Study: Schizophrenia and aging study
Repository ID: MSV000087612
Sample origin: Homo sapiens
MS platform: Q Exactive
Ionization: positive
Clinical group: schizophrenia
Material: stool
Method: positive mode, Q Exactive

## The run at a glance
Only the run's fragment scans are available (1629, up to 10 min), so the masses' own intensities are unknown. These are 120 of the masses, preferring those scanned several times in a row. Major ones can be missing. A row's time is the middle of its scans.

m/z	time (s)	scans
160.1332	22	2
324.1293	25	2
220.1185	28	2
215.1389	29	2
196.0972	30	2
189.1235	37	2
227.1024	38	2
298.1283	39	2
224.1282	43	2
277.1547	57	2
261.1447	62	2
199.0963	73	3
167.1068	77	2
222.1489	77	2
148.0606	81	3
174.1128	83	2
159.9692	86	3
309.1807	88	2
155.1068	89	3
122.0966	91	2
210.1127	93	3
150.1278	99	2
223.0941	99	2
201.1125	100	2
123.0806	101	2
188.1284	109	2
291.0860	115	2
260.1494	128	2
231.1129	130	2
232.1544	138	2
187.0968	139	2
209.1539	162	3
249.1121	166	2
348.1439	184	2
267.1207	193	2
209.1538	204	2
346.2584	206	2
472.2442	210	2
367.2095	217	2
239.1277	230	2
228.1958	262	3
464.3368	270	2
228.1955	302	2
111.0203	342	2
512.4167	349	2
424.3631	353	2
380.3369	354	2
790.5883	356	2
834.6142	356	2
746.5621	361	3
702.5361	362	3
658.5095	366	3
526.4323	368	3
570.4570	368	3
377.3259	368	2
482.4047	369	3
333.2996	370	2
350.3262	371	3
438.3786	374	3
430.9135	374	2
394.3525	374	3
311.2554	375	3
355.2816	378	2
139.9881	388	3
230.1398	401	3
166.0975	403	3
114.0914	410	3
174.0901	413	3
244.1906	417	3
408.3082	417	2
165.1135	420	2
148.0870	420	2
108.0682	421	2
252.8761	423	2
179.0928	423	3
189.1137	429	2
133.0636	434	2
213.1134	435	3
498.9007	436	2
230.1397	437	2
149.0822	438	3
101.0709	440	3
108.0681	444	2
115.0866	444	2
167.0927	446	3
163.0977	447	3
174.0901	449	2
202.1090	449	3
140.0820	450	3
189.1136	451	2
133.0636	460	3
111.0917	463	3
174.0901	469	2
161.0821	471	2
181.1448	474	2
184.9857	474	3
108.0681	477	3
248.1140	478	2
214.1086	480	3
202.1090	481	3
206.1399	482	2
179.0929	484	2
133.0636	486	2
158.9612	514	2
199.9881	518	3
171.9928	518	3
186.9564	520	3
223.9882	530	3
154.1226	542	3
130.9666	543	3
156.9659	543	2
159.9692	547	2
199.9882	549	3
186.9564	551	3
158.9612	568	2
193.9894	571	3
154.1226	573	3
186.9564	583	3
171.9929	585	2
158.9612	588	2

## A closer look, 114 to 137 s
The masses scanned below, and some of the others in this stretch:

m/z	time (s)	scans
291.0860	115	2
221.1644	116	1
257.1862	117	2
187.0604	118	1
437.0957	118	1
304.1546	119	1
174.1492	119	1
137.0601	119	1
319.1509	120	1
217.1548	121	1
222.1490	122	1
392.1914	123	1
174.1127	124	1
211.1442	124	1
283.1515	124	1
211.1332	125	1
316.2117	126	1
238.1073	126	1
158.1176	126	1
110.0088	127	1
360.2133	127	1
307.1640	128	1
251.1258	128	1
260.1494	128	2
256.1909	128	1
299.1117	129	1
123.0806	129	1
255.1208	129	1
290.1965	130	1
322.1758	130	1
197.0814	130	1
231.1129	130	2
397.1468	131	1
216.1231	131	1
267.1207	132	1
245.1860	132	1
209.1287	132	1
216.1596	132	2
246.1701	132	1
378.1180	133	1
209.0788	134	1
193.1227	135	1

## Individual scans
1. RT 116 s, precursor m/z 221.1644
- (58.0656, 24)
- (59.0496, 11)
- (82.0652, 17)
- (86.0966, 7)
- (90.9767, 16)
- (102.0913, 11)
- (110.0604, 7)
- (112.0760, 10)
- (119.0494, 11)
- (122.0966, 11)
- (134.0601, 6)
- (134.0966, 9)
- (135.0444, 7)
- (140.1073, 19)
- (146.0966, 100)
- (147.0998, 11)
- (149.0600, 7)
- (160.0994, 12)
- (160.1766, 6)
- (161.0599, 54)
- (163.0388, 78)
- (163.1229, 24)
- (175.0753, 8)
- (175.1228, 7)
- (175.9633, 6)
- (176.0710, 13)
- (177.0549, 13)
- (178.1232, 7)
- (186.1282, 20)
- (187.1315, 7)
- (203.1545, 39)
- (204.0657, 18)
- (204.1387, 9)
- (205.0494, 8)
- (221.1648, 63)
Likely formula C13H20N2O ([M+H]+, ion C13H21N2O+). (p = 0.84).
Annotated peaks:
- m/z 58.0656 C3H8N+
- m/z 59.0496 C3H7O+
- m/z 82.0652 C5H8N+
- m/z 86.0966 C5H12N+
- m/z 102.0913 C5H12NO+
- m/z 110.0604 C6H8NO+
- m/z 112.0760 C6H10NO+
- m/z 119.0494 C8H7O+
- m/z 122.0966 C8H12N+ (C5H9NO lost)
- m/z 134.0601 C8H8NO+ (C5H13N lost)
- m/z 134.0966 C9H12N+ (C4H9NO lost)
- m/z 140.1073 C8H14NO+ (C5H7N lost)
- m/z 146.0966 C10H12N+ (C3H9NO lost)
- m/z 160.0994 C10H12N2+•
- m/z 163.1229 C10H15N2+ (C3H6O lost)
- m/z 175.1228 C11H15N2+ (C2H6O lost)
- m/z 178.1232 C11H16NO+ (C2H5N lost)
- m/z 186.1282 C13H16N+ (H2O + NH3 lost)
- m/z 203.1545 C13H19N2+ (H2O lost)
- m/z 204.1387 C13H18NO+ (NH3 lost)
- m/z 221.1648 precursor

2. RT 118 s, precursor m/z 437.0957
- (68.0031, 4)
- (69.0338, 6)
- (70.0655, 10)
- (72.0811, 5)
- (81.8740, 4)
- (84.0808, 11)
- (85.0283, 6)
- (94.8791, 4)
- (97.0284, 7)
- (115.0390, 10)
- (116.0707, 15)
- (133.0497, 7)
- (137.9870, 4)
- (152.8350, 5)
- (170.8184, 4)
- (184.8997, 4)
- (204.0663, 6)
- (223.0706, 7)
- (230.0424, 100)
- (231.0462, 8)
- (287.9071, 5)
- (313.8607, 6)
Ranked ion formulas (unconfirmed): C15H22N2O11P+ 0.70. The first would be C15H21N2O11P as [M+H]+. Assuming C15H22N2O11P+: fragments: 230.0424 C5H13NO7P+, 223.0706 C10H11N2O4+, 204.0663 C11H10NO3+, 133.0497 C5H9O4+, 116.0707 C5H10NO2+, 115.0390 C5H7O3+, 97.0284 C5H5O2+, 85.0283 C4H5O2+, 84.0808 C5H10N+, 72.0811 C4H10N+, 70.0655 C4H8N+, 69.0338 C4H5O+.

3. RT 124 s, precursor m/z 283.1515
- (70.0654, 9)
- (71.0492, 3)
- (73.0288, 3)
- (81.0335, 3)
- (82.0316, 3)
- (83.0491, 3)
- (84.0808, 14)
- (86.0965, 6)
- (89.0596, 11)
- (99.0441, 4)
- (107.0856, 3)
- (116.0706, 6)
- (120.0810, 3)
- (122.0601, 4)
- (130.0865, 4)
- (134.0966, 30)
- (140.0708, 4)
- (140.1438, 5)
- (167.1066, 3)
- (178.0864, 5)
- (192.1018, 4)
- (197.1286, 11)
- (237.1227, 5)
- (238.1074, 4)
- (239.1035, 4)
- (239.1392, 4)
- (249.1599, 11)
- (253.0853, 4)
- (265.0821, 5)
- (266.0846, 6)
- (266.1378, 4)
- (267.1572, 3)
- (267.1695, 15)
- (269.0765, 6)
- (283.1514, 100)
Fragments with one fitting formula: 140.1438 C9H18N+, 134.0966 C9H12N+, 130.0865 C6H12NO2+, 122.0601 C7H8NO+, 120.0810 C8H10N+, 116.0706 C5H10NO2+, 107.0856 C8H11+, 99.0441 C5H7O2+, 89.0596 C4H9O2+, 86.0965 C5H12N+, 84.0808 C5H10N+, 83.0491 C5H7O+, 81.0335 C5H5O+, 73.0288 C3H5O2+, 71.0492 C4H7O+, 70.0654 C4H8N+. Often a marker: 89.0596 (polyethylene glycol unit), 86.0965 (leucine or isoleucine immonium), 84.0808 (lysine or pipecolate immonium); isomers are possible.

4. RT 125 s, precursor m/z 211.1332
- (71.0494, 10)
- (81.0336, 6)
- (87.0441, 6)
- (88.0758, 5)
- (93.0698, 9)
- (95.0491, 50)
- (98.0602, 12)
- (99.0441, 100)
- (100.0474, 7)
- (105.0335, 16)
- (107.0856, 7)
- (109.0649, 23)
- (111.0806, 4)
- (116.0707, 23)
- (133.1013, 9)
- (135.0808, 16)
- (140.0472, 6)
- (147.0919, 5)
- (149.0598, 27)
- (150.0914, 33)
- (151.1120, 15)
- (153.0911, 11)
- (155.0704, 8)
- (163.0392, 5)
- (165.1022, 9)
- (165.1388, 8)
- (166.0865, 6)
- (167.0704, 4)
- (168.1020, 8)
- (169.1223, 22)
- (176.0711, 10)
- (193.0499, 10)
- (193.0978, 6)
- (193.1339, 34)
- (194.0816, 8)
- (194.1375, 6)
Likely formula C12H18O3 ([M+H]+, ion C12H19O3+). (p = 0.85).
Annotated peaks:
- m/z 71.0494 C4H7O+
- m/z 81.0336 C5H5O+
- m/z 87.0441 C4H7O2+
- m/z 93.0698 C7H9+
- m/z 95.0491 C6H7O+
- m/z 99.0441 C5H7O2+
- m/z 105.0335 C7H5O+
- m/z 107.0856 C8H11+
- m/z 109.0649 C7H9O+
- m/z 111.0806 C7H11O+
- m/z 133.1013 C10H13+ (C2H6O3 lost)
- m/z 135.0808 C9H11O+ (C3H8O2 lost)
- m/z 149.0598 C9H9O2+
- m/z 151.1120 C10H15O+ (C2H4O2 lost)
- m/z 153.0911 C9H13O2+ (C3H6O lost)
- m/z 155.0704 C8H11O3+ (C4H8 lost)
- m/z 167.0704 C9H11O3+ (C3H8 lost)
- m/z 169.1223 C10H17O2+ (C2H2O lost)

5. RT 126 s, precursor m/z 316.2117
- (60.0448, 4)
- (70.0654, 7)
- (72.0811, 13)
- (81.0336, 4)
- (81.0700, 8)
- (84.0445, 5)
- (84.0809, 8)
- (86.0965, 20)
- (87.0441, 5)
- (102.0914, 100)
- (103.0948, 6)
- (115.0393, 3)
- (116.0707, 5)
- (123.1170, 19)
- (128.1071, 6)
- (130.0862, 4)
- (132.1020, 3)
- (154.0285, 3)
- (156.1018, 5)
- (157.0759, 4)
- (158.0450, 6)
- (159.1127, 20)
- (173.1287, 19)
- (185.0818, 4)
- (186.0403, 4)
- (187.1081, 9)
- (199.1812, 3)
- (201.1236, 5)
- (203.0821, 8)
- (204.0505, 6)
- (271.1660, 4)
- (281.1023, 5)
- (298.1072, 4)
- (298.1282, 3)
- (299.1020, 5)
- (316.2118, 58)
Likely formula C16H29NO5 ([M+H]+, ion C16H30NO5+). A better scan would help confirm this. (p = 0.83).
Annotated peaks:
- m/z 60.0448 C2H6NO+
- m/z 70.0654 C4H8N+
- m/z 72.0811 C4H10N+
- m/z 81.0700 C6H9+
- m/z 84.0445 C4H6NO+
- m/z 84.0809 C5H10N+
- m/z 86.0965 C5H12N+
- m/z 87.0441 C4H7O2+
- m/z 102.0914 C5H12NO+
- m/z 116.0707 C5H10NO2+
- m/z 123.1170 C9H15+
- m/z 128.1071 C7H14NO+
- m/z 156.1018 C8H14NO2+
- m/z 158.0450 C6H8NO4+
- m/z 316.2118 precursor

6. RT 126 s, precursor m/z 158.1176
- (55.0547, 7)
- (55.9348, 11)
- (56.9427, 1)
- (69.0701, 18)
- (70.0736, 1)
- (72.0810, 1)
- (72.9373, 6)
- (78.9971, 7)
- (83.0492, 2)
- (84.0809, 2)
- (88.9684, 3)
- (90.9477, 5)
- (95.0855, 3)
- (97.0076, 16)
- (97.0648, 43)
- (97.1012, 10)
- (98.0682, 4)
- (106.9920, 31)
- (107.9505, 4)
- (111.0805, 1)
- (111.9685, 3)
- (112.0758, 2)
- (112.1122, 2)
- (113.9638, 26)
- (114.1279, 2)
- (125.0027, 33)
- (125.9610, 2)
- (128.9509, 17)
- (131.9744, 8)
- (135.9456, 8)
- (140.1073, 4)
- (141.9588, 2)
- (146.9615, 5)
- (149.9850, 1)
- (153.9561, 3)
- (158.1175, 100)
Likely formula C8H15NO2 ([M+H]+, ion C8H16NO2+).

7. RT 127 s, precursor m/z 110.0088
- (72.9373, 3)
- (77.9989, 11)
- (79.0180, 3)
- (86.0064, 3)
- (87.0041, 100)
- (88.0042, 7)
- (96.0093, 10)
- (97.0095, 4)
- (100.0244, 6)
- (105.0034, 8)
Reads as magnesium adduct ion (MgC3H4NO2+). (p = 0.94)

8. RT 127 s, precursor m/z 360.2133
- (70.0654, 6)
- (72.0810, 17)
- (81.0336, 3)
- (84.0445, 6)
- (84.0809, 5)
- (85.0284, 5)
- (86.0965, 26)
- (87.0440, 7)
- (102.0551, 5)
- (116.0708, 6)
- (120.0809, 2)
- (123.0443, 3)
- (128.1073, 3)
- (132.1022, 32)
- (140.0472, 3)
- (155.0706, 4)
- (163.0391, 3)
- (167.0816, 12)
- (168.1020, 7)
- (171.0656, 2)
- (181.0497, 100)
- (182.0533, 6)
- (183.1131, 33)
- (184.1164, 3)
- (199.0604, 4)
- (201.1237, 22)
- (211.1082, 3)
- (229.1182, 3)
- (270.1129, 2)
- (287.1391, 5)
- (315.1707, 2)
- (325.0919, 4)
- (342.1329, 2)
Likely formula C16H29N3O6 ([M+H]+, ion C16H30N3O6+). (p = 0.86).
Annotated peaks:
- m/z 70.0654 C4H8N+
- m/z 72.0810 C4H10N+
- m/z 84.0445 C4H6NO+
- m/z 84.0809 C5H10N+
- m/z 85.0284 C4H5O2+
- m/z 86.0965 C5H12N+
- m/z 87.0440 C4H7O2+
- m/z 102.0551 C4H8NO2+
- m/z 116.0708 C5H10NO2+
- m/z 132.1022 C6H14NO2+
- m/z 167.0816 C8H11N2O2+
- m/z 168.1020 C9H14NO2+
- m/z 181.0497 C9H9O4+
- m/z 183.1131 C9H15N2O2+
- m/z 199.0604 C9H11O5+
- m/z 201.1237 C9H17N2O3+
Ranked candidates for C16H29N3O6 [M+H]+:
- Glu-Val-Leu, CC(C)CC(NC(=O)C(NC(=O)C(N)CCC(=O)O)C(C)C)C(=O)O, p=0.09
- Glu-Val-Ile, CCC(C)C(NC(=O)C(NC(=O)C(N)CCC(=O)O)C(C)C)C(=O)O, p=0.03
- not listed, p=0.88

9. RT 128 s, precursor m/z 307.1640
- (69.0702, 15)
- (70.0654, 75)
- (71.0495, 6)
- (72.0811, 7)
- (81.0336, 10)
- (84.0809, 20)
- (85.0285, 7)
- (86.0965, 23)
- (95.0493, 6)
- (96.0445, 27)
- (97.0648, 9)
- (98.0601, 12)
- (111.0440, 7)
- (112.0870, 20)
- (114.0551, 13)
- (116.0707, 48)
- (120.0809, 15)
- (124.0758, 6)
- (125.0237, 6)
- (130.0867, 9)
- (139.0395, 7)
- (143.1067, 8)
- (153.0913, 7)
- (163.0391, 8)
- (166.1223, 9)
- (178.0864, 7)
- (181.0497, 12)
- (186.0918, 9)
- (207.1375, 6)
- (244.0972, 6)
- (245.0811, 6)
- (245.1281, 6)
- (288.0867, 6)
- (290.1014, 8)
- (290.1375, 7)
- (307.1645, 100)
Best ion formula, uncertain: C16H23N2O4+. (p = 0.86). Class: Carboxylic acids and derivatives. A better scan would help confirm this.
Annotated peaks:
- m/z 69.0702 C5H9+
- m/z 70.0654 C4H8N+
- m/z 71.0495 C4H7O+
- m/z 72.0811 C4H10N+
- m/z 81.0336 C5H5O+
- m/z 84.0809 C5H10N+
- m/z 85.0285 C4H5O2+
- m/z 86.0965 C5H12N+
- m/z 95.0493 C6H7O+
- m/z 96.0445 C5H6NO+
- m/z 97.0648 C6H9O+
- m/z 98.0601 C5H8NO+
- m/z 111.0440 C6H7O2+
- m/z 114.0551 C5H8NO2+
- m/z 116.0707 C5H10NO2+
- m/z 120.0809 C8H10N+
- m/z 124.0758 C7H10NO+
- m/z 125.0237 C6H5O3+
- m/z 130.0867 C6H12NO2+
- m/z 139.0395 C7H7O3+
- m/z 143.1067 C8H15O2+
- m/z 153.0913 C9H13O2+
- m/z 163.0391 C9H7O3+
- m/z 166.1223 C10H16NO+
- m/z 178.0864 C10H12NO2+
- m/z 181.0497 C9H9O4+
- m/z 186.0918 C12H12NO+
- m/z 207.1375 C13H19O2+
- m/z 244.0972 C14H14NO3+
- m/z 245.1281 C14H17N2O2+ (C2H6O2 lost)
- m/z 290.1375 C16H20NO4+ (NH3 lost)
- m/z 307.1645 precursor

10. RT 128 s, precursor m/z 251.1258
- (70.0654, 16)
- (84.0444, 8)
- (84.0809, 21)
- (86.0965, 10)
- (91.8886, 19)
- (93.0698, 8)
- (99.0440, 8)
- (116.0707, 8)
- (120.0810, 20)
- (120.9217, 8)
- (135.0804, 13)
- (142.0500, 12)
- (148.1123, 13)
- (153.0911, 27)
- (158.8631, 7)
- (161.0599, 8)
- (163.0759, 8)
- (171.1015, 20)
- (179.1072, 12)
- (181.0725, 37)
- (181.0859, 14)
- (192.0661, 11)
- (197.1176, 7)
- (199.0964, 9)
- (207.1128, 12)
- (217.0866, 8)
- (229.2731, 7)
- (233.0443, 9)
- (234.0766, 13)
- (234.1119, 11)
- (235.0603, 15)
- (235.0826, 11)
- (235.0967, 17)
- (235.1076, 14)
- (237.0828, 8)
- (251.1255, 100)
Fragments with one fitting formula: 148.1123 C10H14N+, 120.0810 C8H10N+, 116.0707 C5H10NO2+, 99.0440 C5H7O2+, 93.0698 C7H9+, 86.0965 C5H12N+, 84.0809 C5H10N+, 84.0444 C4H6NO+, 70.0654 C4H8N+. Often a marker: 120.0810 (phenylalanine immonium), 86.0965 (leucine or isoleucine immonium), 84.0809 (lysine or pipecolate immonium); isomers are possible.

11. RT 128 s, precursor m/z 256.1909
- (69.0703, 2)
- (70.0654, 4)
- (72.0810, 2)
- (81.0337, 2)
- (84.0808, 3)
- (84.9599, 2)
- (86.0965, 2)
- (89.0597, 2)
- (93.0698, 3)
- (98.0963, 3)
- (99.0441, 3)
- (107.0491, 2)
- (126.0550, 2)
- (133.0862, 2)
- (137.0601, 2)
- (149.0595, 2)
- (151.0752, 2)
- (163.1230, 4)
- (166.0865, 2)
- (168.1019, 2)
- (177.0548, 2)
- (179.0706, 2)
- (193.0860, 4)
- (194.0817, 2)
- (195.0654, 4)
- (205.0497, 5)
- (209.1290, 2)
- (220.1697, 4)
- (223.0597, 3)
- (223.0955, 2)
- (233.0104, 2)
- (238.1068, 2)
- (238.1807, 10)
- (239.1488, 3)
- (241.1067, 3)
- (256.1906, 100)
Best ion formula, uncertain: C14H26NO3+. (p = 0.80).
Annotated peaks:
- m/z 69.0703 C5H9+
- m/z 70.0654 C4H8N+
- m/z 72.0810 C4H10N+
- m/z 81.0337 C5H5O+
- m/z 84.0808 C5H10N+
- m/z 86.0965 C5H12N+
- m/z 93.0698 C7H9+
- m/z 98.0963 C6H12N+
- m/z 99.0441 C5H7O2+
- m/z 107.0491 C7H7O+
- m/z 126.0550 C6H8NO2+
- m/z 137.0601 C8H9O2+
- m/z 168.1019 C9H14NO2+ (C5H12O lost)
- m/z 220.1697 C14H22NO+ (2 H2O lost)
- m/z 238.1807 C14H24NO2+ (H2O lost)
- m/z 256.1906 precursor

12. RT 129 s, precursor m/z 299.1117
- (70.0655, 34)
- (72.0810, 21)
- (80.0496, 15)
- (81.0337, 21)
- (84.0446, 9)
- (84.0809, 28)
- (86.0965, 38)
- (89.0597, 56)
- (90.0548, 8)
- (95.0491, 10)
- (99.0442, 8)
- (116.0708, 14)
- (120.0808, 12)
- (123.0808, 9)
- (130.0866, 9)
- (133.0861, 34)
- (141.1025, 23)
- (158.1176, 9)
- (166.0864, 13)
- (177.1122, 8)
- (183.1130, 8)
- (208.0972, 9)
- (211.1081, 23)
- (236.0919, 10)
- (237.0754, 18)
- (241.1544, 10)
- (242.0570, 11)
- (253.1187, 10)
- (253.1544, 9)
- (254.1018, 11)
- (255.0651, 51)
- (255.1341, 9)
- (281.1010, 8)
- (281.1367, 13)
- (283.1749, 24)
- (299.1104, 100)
Mass differences fit H2O to 281.1010, C6H8O6 to 123.0808. Fragments with one fitting formula: 141.1025 C7H13N2O+, 133.0861 C6H13O3+, 130.0866 C6H12NO2+, 123.0808 C8H11O+, 120.0808 C8H10N+, 116.0708 C5H10NO2+, 99.0442 C5H7O2+, 95.0491 C6H7O+, 90.0548 C3H8NO2+, 89.0597 C4H9O2+, 86.0965 C5H12N+, 84.0809 C5H10N+, 84.0446 C4H6NO+, 81.0337 C5H5O+, 80.0496 C5H6N+, 72.0810 C4H10N+, 70.0655 C4H8N+. Often a marker: 133.0861 (polyethylene glycol unit), 120.0808 (phenylalanine immonium), 89.0597 (polyethylene glycol unit); isomers are possible.

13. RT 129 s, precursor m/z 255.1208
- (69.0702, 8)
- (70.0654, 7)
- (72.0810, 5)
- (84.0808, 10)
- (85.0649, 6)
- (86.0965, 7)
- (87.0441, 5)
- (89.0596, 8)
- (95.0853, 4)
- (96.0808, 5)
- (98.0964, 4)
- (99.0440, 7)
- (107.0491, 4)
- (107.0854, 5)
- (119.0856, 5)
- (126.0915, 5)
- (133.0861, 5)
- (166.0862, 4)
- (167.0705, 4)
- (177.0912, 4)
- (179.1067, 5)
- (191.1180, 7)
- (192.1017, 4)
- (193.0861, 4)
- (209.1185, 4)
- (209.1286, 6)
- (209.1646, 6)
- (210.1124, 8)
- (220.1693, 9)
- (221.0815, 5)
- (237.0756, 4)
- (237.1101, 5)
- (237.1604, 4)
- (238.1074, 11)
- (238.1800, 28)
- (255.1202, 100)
Mass differences fit H2O to 237.1101. Fragments with one fitting formula: 133.0861 C6H13O3+, 126.0915 C7H12NO+, 119.0856 C9H11+, 107.0854 C8H11+, 107.0491 C7H7O+, 99.0440 C5H7O2+, 98.0964 C6H12N+, 96.0808 C6H10N+, 95.0853 C7H11+, 89.0596 C4H9O2+, 87.0441 C4H7O2+, 86.0965 C5H12N+, 85.0649 C5H9O+, 84.0808 C5H10N+, 72.0810 C4H10N+, 70.0654 C4H8N+, 69.0702 C5H9+. Often a marker: 133.0861 (polyethylene glycol unit), 89.0596 (polyethylene glycol unit), 86.0965 (leucine or isoleucine immonium); isomers are possible.

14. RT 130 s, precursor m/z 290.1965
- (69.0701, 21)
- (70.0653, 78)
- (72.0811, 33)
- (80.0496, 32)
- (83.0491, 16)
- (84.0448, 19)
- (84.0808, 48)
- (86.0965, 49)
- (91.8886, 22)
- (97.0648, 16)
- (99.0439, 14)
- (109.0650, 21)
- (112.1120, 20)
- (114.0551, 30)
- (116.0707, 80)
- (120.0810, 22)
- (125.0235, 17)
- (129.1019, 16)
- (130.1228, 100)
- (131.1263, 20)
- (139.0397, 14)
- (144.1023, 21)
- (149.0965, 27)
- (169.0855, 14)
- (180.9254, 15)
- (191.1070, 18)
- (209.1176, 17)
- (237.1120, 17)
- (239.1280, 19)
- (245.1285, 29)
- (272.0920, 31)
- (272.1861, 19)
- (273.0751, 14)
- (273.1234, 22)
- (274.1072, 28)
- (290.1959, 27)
Best ion formula, uncertain: C14H28NO5+. (p = 0.87).
Annotated peaks:
- m/z 69.0701 C5H9+
- m/z 70.0653 C4H8N+
- m/z 72.0811 C4H10N+
- m/z 80.0496 C5H6N+
- m/z 83.0491 C5H7O+
- m/z 84.0448 C4H6NO+
- m/z 84.0808 C5H10N+
- m/z 86.0965 C5H12N+
- m/z 97.0648 C6H9O+
- m/z 99.0439 C5H7O2+
- m/z 109.0650 C7H9O+
- m/z 112.1120 C7H14N+
- m/z 114.0551 C5H8NO2+
- m/z 116.0707 C5H10NO2+
- m/z 120.0810 C8H10N+
- m/z 125.0235 C6H5O3+
- m/z 130.1228 C7H16NO+
- m/z 139.0397 C7H7O3+
- m/z 144.1023 C7H14NO2+
- m/z 149.0965 C10H13O+
- m/z 191.1070 C12H15O2+
- m/z 209.1176 C12H17O3+
- m/z 272.1861 C14H26NO4+ (H2O lost)
- m/z 290.1959 precursor

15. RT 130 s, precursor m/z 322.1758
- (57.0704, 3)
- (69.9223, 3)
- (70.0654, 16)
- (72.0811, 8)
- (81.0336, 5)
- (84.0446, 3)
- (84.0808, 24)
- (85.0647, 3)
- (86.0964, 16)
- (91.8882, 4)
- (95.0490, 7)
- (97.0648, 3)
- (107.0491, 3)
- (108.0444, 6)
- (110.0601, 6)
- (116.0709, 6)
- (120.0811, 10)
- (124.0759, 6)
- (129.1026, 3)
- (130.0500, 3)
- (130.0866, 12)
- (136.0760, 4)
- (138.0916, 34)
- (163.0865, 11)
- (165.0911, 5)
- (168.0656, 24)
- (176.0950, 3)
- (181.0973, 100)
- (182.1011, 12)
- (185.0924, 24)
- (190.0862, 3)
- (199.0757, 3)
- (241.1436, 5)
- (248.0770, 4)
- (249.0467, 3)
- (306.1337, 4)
Best ion formula, uncertain: C16H24N3O4+. This spectrum alone may not be enough to confirm it. (p = 0.57).
Annotated peaks:
- m/z 70.0654 C4H8N+
- m/z 72.0811 C4H10N+
- m/z 81.0336 C5H5O+
- m/z 84.0808 C5H10N+
- m/z 86.0964 C5H12N+
- m/z 95.0490 C6H7O+
- m/z 108.0444 C6H6NO+
- m/z 110.0601 C6H8NO+
- m/z 116.0709 C5H10NO2+
- m/z 120.0811 C8H10N+
- m/z 124.0759 C7H10NO+
- m/z 130.0866 C6H12NO2+
- m/z 136.0760 C8H10NO+
- m/z 138.0916 C8H12NO+
- m/z 163.0865 C9H11N2O+
- m/z 165.0911 C10H13O2+
- m/z 168.0656 C8H10NO3+
- m/z 181.0973 C9H13N2O2+
- m/z 185.0924 C8H13N2O3+
- m/z 241.1436 C13H21O4+ (C3H3N3 lost)

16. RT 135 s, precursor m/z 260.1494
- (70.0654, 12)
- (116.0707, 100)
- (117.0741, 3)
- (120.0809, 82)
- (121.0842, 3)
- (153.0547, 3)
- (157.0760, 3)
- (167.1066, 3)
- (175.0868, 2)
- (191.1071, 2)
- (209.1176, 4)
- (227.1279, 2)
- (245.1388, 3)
Best ion formula, uncertain: C12H22NO5+. (p = 0.66). Class: Carboxylic acids and derivatives.
Annotated peaks:
- m/z 70.0654 C4H8N+
- m/z 116.0707 C5H10NO2+
- m/z 120.0809 C8H10N+

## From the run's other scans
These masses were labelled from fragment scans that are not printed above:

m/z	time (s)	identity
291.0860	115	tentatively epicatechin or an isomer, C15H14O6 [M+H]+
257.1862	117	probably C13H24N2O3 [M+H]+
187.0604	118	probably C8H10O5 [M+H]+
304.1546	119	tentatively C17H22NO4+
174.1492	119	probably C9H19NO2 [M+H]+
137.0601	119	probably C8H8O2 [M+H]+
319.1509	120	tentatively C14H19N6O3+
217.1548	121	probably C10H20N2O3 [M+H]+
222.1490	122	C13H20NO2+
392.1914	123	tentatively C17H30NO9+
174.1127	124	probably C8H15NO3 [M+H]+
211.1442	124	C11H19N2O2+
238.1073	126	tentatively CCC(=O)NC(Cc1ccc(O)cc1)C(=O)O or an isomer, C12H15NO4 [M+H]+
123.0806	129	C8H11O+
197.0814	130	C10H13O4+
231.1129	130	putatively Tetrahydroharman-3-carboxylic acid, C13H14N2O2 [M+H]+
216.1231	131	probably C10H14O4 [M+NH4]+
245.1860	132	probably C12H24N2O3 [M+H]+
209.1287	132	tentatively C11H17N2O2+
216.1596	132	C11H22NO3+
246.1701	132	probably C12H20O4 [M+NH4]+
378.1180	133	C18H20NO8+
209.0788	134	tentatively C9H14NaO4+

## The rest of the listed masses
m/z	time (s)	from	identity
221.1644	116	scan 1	probably C13H20N2O [M+H]+
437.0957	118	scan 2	unassigned
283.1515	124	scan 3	unassigned
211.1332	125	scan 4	probably C12H18O3 [M+H]+
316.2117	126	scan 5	probably C16H29NO5 [M+H]+
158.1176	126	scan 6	probably C8H15NO2 [M+H]+
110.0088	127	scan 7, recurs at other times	probably a magnesium adduct ion (perhaps background, or a peak's tail)
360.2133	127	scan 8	probably C16H29N3O6 [M+H]+
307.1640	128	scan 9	tentatively C16H23N2O4+
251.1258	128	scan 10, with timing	probably [M+Na]+ of the molecule that gives 246.1701 (C12H20O4)
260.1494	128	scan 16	tentatively C12H22NO5+
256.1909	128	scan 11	tentatively C14H26NO3+
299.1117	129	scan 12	unassigned
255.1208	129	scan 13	unassigned
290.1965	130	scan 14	tentatively C14H28NO5+
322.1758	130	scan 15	tentatively C16H24N3O4+
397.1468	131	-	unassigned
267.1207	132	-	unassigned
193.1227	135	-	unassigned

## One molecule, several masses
- At 132 s, 2 masses probably come from one molecule, C12H20O4: 246.1701 [M+NH4]+ and 251.1258 [M+Na]+.